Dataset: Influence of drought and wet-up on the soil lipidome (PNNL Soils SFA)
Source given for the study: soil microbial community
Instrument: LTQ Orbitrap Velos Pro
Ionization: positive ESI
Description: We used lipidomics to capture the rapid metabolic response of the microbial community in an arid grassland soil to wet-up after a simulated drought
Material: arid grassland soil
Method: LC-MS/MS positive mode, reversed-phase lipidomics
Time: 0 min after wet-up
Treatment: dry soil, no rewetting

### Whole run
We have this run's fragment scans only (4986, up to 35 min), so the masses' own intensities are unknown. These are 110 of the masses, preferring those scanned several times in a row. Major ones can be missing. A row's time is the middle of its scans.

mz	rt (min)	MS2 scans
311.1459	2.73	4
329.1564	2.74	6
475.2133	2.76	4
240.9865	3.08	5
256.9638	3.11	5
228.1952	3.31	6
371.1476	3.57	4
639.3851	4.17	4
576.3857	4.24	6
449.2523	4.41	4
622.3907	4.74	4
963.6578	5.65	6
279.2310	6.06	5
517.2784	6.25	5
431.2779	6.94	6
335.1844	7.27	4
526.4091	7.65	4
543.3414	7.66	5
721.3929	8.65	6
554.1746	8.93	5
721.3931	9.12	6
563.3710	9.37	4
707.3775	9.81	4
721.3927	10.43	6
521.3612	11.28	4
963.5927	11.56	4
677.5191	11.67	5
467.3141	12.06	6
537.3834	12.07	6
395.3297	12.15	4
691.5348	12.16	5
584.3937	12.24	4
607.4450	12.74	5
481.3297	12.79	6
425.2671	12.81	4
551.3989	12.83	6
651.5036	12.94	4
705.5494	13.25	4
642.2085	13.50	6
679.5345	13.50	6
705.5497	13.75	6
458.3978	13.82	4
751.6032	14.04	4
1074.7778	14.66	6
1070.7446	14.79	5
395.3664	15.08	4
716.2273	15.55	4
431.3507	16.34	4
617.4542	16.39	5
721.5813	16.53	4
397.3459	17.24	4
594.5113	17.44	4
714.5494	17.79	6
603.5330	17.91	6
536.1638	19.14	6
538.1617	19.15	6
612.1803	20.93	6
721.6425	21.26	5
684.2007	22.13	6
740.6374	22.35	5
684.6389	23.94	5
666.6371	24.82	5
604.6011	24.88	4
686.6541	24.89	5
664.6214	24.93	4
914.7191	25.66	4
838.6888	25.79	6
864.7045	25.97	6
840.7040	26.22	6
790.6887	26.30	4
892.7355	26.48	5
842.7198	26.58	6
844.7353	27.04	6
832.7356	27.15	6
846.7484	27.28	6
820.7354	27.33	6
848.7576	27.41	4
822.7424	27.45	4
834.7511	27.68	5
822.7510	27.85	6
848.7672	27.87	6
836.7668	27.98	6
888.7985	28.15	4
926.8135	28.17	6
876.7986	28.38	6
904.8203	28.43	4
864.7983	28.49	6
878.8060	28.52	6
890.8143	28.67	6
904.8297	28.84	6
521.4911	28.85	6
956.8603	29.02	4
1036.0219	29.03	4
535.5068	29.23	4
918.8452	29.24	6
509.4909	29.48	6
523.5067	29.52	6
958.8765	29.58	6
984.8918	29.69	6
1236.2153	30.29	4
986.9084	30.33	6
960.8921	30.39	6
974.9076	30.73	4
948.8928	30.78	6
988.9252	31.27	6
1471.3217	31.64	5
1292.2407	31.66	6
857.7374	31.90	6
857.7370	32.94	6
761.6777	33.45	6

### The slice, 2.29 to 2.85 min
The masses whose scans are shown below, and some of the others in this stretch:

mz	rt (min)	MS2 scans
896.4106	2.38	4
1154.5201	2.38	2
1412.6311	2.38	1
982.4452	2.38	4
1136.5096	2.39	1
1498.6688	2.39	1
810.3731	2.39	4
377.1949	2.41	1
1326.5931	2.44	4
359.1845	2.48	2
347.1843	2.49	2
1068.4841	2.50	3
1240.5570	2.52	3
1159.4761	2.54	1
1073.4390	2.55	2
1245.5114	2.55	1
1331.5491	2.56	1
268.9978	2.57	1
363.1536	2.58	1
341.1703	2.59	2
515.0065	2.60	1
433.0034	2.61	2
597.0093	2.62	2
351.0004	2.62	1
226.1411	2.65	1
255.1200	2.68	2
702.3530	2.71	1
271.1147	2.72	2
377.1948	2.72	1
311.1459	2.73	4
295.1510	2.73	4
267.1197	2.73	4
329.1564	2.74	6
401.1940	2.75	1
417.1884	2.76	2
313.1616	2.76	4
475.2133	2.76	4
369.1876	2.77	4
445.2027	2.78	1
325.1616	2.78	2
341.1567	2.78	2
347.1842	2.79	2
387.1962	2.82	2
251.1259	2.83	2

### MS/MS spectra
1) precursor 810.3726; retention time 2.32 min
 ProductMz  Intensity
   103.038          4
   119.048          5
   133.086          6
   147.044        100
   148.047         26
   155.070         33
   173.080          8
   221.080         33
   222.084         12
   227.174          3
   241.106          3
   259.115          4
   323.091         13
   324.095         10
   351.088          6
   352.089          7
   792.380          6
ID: [M+NH4]+ of C36H56O19, probably CC(O)CC(=O)OC(C)CC(=O)OC(C)CC(=O)OC(C)CC(=O)OC(C)CC(=O)OC(C)CC(=O)OC(C)CC(=O)OC(C)CC(=O)OC(C)CC(=O)O. This scan alone may not settle the call. Estimated probability 0.71.
Peak formulas, by exact mass:
- m/z 119.048 C8H7O+
- m/z 133.086 C6H13O3+
- m/z 147.044 C9H7O2+
- m/z 155.070 C8H11O3+
- m/z 173.080 C8H13O4+
- m/z 221.080 C12H13O4+
- m/z 323.091 C19H15O5+
Structure candidates for C36H56O19 [M+NH4]+, most likely first:
- 0.71 CC(O)CC(=O)OC(C)CC(=O)OC(C)CC(=O)OC(C)CC(=O)OC(C)CC(=O)OC(C)CC(=O)OC(C)CC(=O)OC(C)CC(=O)OC(C)CC(=O)O
- 0.29 other

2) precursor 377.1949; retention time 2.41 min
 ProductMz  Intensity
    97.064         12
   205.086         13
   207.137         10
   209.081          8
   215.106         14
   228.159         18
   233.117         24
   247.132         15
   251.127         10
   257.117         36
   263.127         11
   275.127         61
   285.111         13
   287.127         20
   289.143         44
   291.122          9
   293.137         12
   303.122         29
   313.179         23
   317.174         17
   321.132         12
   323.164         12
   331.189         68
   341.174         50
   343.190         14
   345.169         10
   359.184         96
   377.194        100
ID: C21H29O6+; most likely C21H28O6 as [M+H]+. No structure assigned. Estimated probability 0.77.
Peak formulas, by exact mass:
- m/z 97.064 C6H9O+
- m/z 205.086 C12H13O3+
- m/z 207.137 C13H19O2+
- m/z 209.081 C11H13O4+
- m/z 215.106 C14H15O2+
- m/z 233.117 C14H17O3+
- m/z 247.132 C15H19O3+
- m/z 251.127 C14H19O4+
- m/z 257.117 C16H17O3+
- m/z 263.127 C15H19O4+
- m/z 275.127 C16H19O4+
- m/z 287.127 C17H19O4+ (loss of C4H10O2)
- m/z 289.143 C17H21O4+ (loss of C4H8O2)
- m/z 291.122 C16H19O5+ (loss of C5H10O)
- m/z 293.137 C16H21O5+ (loss of C5H8O)
- m/z 303.122 C17H19O5+ (loss of C4H10O)
- m/z 313.179 C20H25O3+ (loss of CH2O2 + H2O)
- m/z 317.174 C19H25O4+ (loss of C2H4O2)
- m/z 321.132 C17H21O6+ (loss of C4H8)
- m/z 323.164 C21H23O3+ (loss of 3 H2O)
- m/z 331.189 C20H27O4+ (loss of CH2O2)
- m/z 341.174 C21H25O4+ (loss of 2 H2O)
- m/z 345.169 C20H25O5+ (loss of CH4O)
- m/z 359.184 C21H27O5+ (loss of H2O)
- m/z 377.194 C21H29O6+ (precursor)

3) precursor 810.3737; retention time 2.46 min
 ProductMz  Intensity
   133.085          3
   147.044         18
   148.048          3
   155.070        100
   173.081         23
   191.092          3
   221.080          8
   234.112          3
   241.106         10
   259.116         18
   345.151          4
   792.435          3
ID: [M+NH4]+ of C36H56O19; best candidate, uncertain: CC(O)CC(=O)OC(C)CC(=O)OC(C)CC(=O)OC(C)CC(=O)OC(C)CC(=O)OC(C)CC(=O)OC(C)CC(=O)OC(C)CC(=O)OC(C)CC(=O)O. Estimated probability 0.67.
Peak formulas, by exact mass:
- m/z 147.044 C9H7O2+
- m/z 155.070 C8H11O3+
- m/z 173.081 C8H13O4+
- m/z 221.080 C12H13O4+
- m/z 241.106 C12H17O5+
- m/z 259.116 C12H19O6+
Structure candidates for C36H56O19 [M+NH4]+, most likely first:
- 0.67 CC(O)CC(=O)OC(C)CC(=O)OC(C)CC(=O)OC(C)CC(=O)OC(C)CC(=O)OC(C)CC(=O)OC(C)CC(=O)OC(C)CC(=O)OC(C)CC(=O)O
- 0.33 other

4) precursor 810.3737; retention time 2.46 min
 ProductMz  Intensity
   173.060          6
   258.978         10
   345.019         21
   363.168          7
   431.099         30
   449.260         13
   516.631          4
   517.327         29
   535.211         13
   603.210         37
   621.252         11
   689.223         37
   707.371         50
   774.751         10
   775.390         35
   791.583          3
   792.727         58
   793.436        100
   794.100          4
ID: Best ion formula, uncertain: C36H60NO19+. This scan alone may not settle the call. Some main peaks are unassigned, so the spectrum may be mixed.

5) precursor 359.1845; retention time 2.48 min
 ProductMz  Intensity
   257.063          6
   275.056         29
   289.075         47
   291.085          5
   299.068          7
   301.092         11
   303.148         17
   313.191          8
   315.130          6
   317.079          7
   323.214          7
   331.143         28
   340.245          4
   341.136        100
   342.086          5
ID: Comes out with scan 2, and the two masses fit one molecule, C21H28O6, as [M+H]+ there and [M+H-H2O]+ here. The ion is then C21H27O5+.

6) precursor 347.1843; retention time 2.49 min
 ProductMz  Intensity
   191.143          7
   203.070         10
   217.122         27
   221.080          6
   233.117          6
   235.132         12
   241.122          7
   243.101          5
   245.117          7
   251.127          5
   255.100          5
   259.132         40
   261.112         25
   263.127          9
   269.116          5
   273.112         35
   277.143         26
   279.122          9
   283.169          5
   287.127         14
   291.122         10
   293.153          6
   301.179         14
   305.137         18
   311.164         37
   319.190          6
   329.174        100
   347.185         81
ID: The ion is C20H27O5+. Estimated probability 0.99.
Peak formulas, by exact mass:
- m/z 191.143 C13H19O+
- m/z 203.070 C12H11O3+
- m/z 217.122 C14H17O2+
- m/z 221.080 C12H13O4+
- m/z 233.117 C14H17O3+
- m/z 235.132 C14H19O3+
- m/z 241.122 C16H17O2+
- m/z 243.101 C15H15O3+
- m/z 245.117 C15H17O3+
- m/z 251.127 C14H19O4+ (loss of C6H8O)
- m/z 259.132 C16H19O3+ (loss of C4H8O2)
- m/z 261.112 C15H17O4+ (loss of C5H10O)
- m/z 263.127 C15H19O4+ (loss of C5H8O)
- m/z 269.116 C17H17O3+
- m/z 273.112 C16H17O4+ (loss of C4H10O)
- m/z 277.143 C16H21O4+ (loss of C4H6O)
- m/z 279.122 C15H19O5+ (loss of C5H8)
- m/z 283.169 C19H23O2+ (loss of CH2O2 + H2O)
- m/z 287.127 C17H19O4+ (loss of C3H8O)
- m/z 291.122 C16H19O5+ (loss of C4H8)
- m/z 293.153 C20H21O2+ (loss of 3 H2O)
- m/z 301.179 C19H25O3+ (loss of CH2O2)
- m/z 305.137 C17H21O5+ (loss of C3H6)
- m/z 311.164 C20H23O3+ (loss of 2 H2O)
- m/z 319.190 C19H27O4+ (loss of CO)
- m/z 329.174 C20H25O4+ (loss of H2O)
- m/z 347.185 C20H27O5+ (precursor)

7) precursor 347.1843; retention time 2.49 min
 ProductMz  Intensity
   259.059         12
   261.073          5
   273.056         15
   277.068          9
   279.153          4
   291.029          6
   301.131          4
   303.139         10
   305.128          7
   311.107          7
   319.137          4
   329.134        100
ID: The ion is C20H27O5+. This scan alone may not settle the call. Some main peaks are unassigned, so the spectrum may be mixed.

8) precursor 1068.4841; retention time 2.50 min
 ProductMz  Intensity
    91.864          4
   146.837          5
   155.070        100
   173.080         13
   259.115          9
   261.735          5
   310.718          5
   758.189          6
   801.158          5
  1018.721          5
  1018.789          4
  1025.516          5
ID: C48H78NO25+; most likely C48H74O25 as [M+NH4]+. No structure assigned. This ion alone may not settle the call. Estimated probability 0.80.
Peak formulas, by exact mass:
- m/z 155.070 C8H11O3+
- m/z 173.080 C8H13O4+

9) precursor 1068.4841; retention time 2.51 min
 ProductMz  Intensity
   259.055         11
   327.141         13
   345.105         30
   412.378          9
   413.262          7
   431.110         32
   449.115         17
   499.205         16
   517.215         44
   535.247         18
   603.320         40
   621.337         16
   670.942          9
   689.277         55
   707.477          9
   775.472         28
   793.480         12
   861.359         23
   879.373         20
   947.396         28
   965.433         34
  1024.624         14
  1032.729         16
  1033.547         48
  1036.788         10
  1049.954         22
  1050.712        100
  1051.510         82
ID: Best ion formula, uncertain: C48H78NO25+. This scan alone may not settle the call.

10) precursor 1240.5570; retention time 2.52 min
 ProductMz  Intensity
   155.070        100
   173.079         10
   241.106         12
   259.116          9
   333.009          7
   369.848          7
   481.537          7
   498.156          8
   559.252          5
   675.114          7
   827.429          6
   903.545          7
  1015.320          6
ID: C56H90NO29+; most likely C56H86O29 as [M+NH4]+. No structure assigned. Estimated probability 0.90. Class: Carboxylic acids and derivatives.
Peak formulas, by exact mass:
- m/z 155.070 C8H11O3+
- m/z 173.079 C8H13O4+
- m/z 241.106 C12H17O5+
- m/z 259.116 C12H19O6+
- m/z 333.009 C11H9O12+
- m/z 903.545 C50H79O14+
Structure candidates for C56H86O29 [M+NH4]+, most likely first:
- 0.21 CC(O)CC(=O)OC(C)CC(=O)OC(C)CC(=O)OC(C)CC(=O)OC(C)CC(=O)OC(C)CC(=O)OC(C)CC(=O)OC(C)CC(=O)OC(C)CC(=O)OC(C)CC(=O)OC(C)CC(=O)OC(C)CC(=O)OC(C)CC(=O)OC(C)CC(=O)O (in silico)
- 0.79 other

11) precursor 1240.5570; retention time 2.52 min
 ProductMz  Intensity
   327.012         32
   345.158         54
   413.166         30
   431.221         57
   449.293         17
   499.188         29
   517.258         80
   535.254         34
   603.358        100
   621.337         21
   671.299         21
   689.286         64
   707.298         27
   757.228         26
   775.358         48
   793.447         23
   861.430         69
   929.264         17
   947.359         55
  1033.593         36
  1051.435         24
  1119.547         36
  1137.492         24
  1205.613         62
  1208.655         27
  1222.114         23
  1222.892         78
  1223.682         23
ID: The ion is C56H90NO29+. This scan alone may not settle the call.

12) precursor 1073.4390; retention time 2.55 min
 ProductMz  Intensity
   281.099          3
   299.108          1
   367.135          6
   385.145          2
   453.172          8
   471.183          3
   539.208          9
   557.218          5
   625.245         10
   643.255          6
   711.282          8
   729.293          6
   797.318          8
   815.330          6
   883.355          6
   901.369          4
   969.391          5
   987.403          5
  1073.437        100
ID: Comes out with scan 8, and the two masses fit one molecule, C48H74O25, as [M+NH4]+ there and [M+Na]+ here. That would make the ion C48H74NaO25+.
Peak formulas, by exact mass:
- m/z 281.099 C12H18NaO6+
- m/z 299.108 C12H20NaO7+
- m/z 367.135 C16H24NaO8+
- m/z 385.145 C16H26NaO9+
- m/z 1073.437 C48H74NaO25+ (precursor)
Structure candidates for C48H74O25 [M+Na]+, most likely first:
- 0.15 CC(O)CC(=O)OC(C)CC(=O)OC(C)CC(=O)OC(C)CC(=O)OC(C)CC(=O)OC(C)CC(=O)OC(C)CC(=O)OC(C)CC(=O)OC(C)CC(=O)OC(C)CC(=O)OC(C)CC(=O)OC(C)CC(=O)O (in silico)
- 0.85 other

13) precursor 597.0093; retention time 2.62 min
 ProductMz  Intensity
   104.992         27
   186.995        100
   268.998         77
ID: Reads as salt cluster ion (C14H21O14Na8+). Estimated probability 0.94.

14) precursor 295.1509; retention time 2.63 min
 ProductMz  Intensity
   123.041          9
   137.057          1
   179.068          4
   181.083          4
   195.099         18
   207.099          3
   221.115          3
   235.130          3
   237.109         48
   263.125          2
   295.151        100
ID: C14H24NaO5+; most likely C14H24O5 as [M+Na]+. No structure assigned. Estimated probability 0.71.
Peak formulas, by exact mass:
- m/z 123.041 C5H8NaO2+
- m/z 179.068 C8H12NaO3+
- m/z 181.083 C8H14NaO3+
- m/z 195.099 C9H16NaO3+
- m/z 207.099 C10H16NaO3+ (loss of C4H8O2)
- m/z 221.115 C11H18NaO3+ (loss of C3H6O2)
- m/z 235.130 C12H20NaO3+ (loss of C2H4O2)
- m/z 237.109 C11H18NaO4+ (loss of C3H6O)
- m/z 263.125 C13H20NaO4+ (loss of CH4O)
- m/z 295.151 C14H24NaO5+ (precursor)

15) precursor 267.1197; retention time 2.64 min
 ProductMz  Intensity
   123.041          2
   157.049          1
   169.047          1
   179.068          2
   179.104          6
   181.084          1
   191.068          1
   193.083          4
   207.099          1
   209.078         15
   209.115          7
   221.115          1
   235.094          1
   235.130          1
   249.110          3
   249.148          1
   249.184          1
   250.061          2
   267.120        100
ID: Best ion formula, uncertain: C12H20NaO5+. Estimated probability 0.72.
Peak formulas, by exact mass:
- m/z 123.041 C5H8NaO2+
- m/z 157.049 C7H9O4+
- m/z 169.047 C6H10NaO4+ (loss of C6H10O)
- m/z 179.068 C8H12NaO3+ (loss of C4H8O2)
- m/z 179.104 C9H16NaO2+ (loss of C3H4O3)
- m/z 193.083 C9H14NaO3+ (loss of C3H6O2)
- m/z 207.099 C10H16NaO3+ (loss of C2H4O2)
- m/z 209.078 C9H14NaO4+ (loss of C3H6O)
- m/z 209.115 C10H18NaO3+ (loss of C2H2O2)
- m/z 235.094 C11H16NaO4+ (loss of CH4O)
- m/z 249.110 C12H18NaO4+ (loss of H2O)
- m/z 267.120 C12H20NaO5+ (precursor)

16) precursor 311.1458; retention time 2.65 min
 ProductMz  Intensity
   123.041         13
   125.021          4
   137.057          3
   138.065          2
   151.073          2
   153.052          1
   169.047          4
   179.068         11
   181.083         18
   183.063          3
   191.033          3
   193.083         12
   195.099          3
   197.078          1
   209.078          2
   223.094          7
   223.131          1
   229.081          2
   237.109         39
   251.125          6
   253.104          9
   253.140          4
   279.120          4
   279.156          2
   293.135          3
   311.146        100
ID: C14H24NaO6+; most likely C14H24O6 as [M+Na]+. No structure assigned. Estimated probability 0.83.
Peak formulas, by exact mass:
- m/z 123.041 C5H8NaO2+
- m/z 125.021 C4H6NaO3+
- m/z 137.057 C6H10NaO2+
- m/z 151.073 C7H12NaO2+
- m/z 169.047 C6H10NaO4+
- m/z 179.068 C8H12NaO3+
- m/z 181.083 C8H14NaO3+
- m/z 183.063 C7H12NaO4+
- m/z 193.083 C9H14NaO3+
- m/z 195.099 C9H16NaO3+
- m/z 209.078 C9H14NaO4+
- m/z 223.094 C10H16NaO4+ (loss of C4H8O2)
- m/z 237.109 C11H18NaO4+ (loss of C3H6O2)
- m/z 251.125 C12H20NaO4+ (loss of C2H4O2)
- m/z 253.104 C11H18NaO5+ (loss of C3H6O)
- m/z 253.140 C12H22NaO4+ (loss of C2H2O2)
- m/z 279.120 C13H20NaO5+ (loss of CH4O)
- m/z 293.135 C14H22NaO5+ (loss of H2O)
- m/z 311.146 C14H24NaO6+ (precursor)

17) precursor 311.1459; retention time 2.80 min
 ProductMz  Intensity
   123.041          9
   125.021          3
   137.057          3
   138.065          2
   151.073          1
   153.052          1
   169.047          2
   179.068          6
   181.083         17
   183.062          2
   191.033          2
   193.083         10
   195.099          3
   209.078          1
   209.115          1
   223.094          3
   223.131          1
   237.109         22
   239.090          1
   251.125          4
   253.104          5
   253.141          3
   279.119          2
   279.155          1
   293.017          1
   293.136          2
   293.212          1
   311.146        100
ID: C14H24NaO6+; most likely C14H24O6 as [M+Na]+. No structure assigned. Estimated probability 0.84.
Peak formulas, by exact mass:
- m/z 123.041 C5H8NaO2+
- m/z 125.021 C4H6NaO3+
- m/z 137.057 C6H10NaO2+
- m/z 151.073 C7H12NaO2+
- m/z 153.052 C6H10NaO3+
- m/z 169.047 C6H10NaO4+
- m/z 179.068 C8H12NaO3+
- m/z 181.083 C8H14NaO3+
- m/z 183.062 C7H12NaO4+
- m/z 193.083 C9H14NaO3+
- m/z 195.099 C9H16NaO3+
- m/z 209.078 C9H14NaO4+
- m/z 223.094 C10H16NaO4+ (loss of C4H8O2)
- m/z 237.109 C11H18NaO4+ (loss of C3H6O2)
- m/z 251.125 C12H20NaO4+ (loss of C2H4O2)
- m/z 253.104 C11H18NaO5+ (loss of C3H6O)
- m/z 253.141 C12H22NaO4+ (loss of C2H2O2)
- m/z 279.119 C13H20NaO5+ (loss of CH4O)
- m/z 293.136 C14H22NaO5+ (loss of H2O)
- m/z 311.146 C14H24NaO6+ (precursor)

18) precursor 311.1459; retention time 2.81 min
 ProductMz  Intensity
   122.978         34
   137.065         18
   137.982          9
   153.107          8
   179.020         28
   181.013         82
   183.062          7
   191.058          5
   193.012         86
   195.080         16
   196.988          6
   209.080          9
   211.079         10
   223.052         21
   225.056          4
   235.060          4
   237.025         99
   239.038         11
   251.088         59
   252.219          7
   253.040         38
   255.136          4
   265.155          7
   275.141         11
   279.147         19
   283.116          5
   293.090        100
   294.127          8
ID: Best ion formula, uncertain: C14H24NaO6+. This scan alone may not settle the call. Some main peaks are unassigned, so the spectrum may be mixed.

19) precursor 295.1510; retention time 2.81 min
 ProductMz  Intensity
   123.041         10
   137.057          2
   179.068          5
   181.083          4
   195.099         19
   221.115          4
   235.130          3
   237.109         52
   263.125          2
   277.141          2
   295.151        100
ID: C14H24NaO5+; most likely C14H24O5 as [M+Na]+. No structure assigned. Estimated probability 0.80.
Peak formulas, by exact mass:
- m/z 123.041 C5H8NaO2+
- m/z 179.068 C8H12NaO3+
- m/z 181.083 C8H14NaO3+
- m/z 195.099 C9H16NaO3+
- m/z 221.115 C11H18NaO3+ (loss of C3H6O2)
- m/z 235.130 C12H20NaO3+ (loss of C2H4O2)
- m/z 237.109 C11H18NaO4+ (loss of C3H6O)
- m/z 263.125 C13H20NaO4+ (loss of CH4O)
- m/z 295.151 C14H24NaO5+ (precursor)
Structure candidates for C14H24O5 [M+Na]+, most likely first:
- 0.10 CC(CC1COC(C)(C)O1)C1OC(C)(C)OC1C=O
- 0.05 CC=CC1OC(C)(C)OC1C(O)C1COC(C)(C)O1
- 0.85 other

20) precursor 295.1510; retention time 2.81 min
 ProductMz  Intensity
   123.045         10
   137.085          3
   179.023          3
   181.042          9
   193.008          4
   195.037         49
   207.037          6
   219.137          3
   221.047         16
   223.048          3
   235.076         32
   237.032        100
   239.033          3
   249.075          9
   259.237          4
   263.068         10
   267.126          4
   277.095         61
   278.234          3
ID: The ion is C14H24NaO5+. This scan alone may not settle the call. Some main peaks are unassigned, so the spectrum may be mixed.

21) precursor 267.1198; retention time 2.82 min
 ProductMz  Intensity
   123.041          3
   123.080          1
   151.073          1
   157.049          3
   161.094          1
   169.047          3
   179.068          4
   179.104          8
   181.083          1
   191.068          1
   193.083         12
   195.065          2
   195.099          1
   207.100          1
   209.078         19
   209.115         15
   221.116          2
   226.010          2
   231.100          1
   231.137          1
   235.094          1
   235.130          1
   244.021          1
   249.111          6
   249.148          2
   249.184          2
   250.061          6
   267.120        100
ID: Best ion formula, uncertain: C12H20NaO5+. Estimated probability 0.72.
Peak formulas, by exact mass:
- m/z 123.041 C5H8NaO2+
- m/z 123.080 C8H11O+
- m/z 151.073 C7H12NaO2+
- m/z 157.049 C7H9O4+
- m/z 169.047 C6H10NaO4+ (loss of C6H10O)
- m/z 179.068 C8H12NaO3+ (loss of C4H8O2)
- m/z 179.104 C9H16NaO2+ (loss of C3H4O3)
- m/z 181.083 C8H14NaO3+ (loss of C4H6O2)
- m/z 193.083 C9H14NaO3+ (loss of C3H6O2)
- m/z 209.078 C9H14NaO4+ (loss of C3H6O)
- m/z 209.115 C10H18NaO3+ (loss of C2H2O2)
- m/z 235.094 C11H16NaO4+ (loss of CH4O)
- m/z 267.120 C12H20NaO5+ (precursor)

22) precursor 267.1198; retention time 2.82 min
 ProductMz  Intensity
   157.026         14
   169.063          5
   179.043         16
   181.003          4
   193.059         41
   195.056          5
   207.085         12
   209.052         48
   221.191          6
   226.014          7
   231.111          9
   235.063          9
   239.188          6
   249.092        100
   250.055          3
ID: Best ion formula, uncertain: C12H20NaO5+. This scan alone may not settle the call. Some main peaks are unassigned, so the spectrum may be mixed.

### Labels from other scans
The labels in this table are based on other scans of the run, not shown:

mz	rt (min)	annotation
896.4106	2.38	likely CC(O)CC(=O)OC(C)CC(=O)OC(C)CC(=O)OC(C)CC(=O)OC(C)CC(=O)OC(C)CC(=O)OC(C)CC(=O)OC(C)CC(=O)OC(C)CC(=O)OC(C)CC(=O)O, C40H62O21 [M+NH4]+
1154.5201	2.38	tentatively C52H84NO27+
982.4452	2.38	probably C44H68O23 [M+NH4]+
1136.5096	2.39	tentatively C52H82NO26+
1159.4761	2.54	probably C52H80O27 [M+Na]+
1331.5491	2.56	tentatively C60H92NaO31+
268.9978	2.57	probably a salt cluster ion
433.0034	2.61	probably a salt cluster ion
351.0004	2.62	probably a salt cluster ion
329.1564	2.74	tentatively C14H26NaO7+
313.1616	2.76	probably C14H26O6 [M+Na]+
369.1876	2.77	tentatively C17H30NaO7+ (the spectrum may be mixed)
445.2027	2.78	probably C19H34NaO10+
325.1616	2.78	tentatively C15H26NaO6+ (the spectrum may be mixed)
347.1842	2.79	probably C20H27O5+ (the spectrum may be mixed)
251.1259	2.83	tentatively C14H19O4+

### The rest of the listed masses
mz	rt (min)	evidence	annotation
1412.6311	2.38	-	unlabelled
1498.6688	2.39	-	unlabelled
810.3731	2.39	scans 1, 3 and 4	likely CC(O)CC(=O)OC(C)CC(=O)OC(C)CC(=O)OC(C)CC(=O)OC(C)CC(=O)OC(C)CC(=O)OC(C)CC(=O)OC(C)CC(=O)OC(C)CC(=O)O, C36H56O19 [M+NH4]+, usually a lab contaminant
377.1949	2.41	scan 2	probably C21H28O6 [M+H]+
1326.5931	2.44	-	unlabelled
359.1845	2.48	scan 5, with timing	probably [M+H-H2O]+ of the molecule that gives 377.1949 (C21H28O6)
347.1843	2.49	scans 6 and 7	C20H27O5+
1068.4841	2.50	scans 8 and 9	probably C48H74O25 [M+NH4]+
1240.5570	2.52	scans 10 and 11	probably C56H86O29 [M+NH4]+
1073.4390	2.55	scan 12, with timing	probably [M+Na]+ of the molecule that gives 1068.4841 (C48H74O25)
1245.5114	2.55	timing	probably [M+Na]+ of the molecule that gives 1240.5570 (C56H86O29)
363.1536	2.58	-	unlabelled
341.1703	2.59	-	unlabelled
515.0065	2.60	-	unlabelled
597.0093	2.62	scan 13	probably a salt cluster ion
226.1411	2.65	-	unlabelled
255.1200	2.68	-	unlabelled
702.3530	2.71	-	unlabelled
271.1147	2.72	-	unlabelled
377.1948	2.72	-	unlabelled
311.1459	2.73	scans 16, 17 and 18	probably C14H24O6 [M+Na]+
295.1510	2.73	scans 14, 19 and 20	probably C14H24O5 [M+Na]+
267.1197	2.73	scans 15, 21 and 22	tentatively C12H20NaO5+
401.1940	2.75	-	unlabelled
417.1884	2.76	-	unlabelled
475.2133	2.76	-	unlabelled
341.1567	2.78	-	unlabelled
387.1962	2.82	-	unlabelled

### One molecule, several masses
- At 2.41 min, 2 masses probably come from one molecule, C21H28O6: 377.1949 [M+H]+ and 359.1845 [M+H-H2O]+.
- At 2.50 min, 2 masses probably come from one molecule, C48H74O25: 1068.4841 [M+NH4]+ and 1073.4390 [M+Na]+.
- At 2.52 min, 2 masses probably come from one molecule, C56H86O29: 1240.5570 [M+NH4]+ and 1245.5114 [M+Na]+.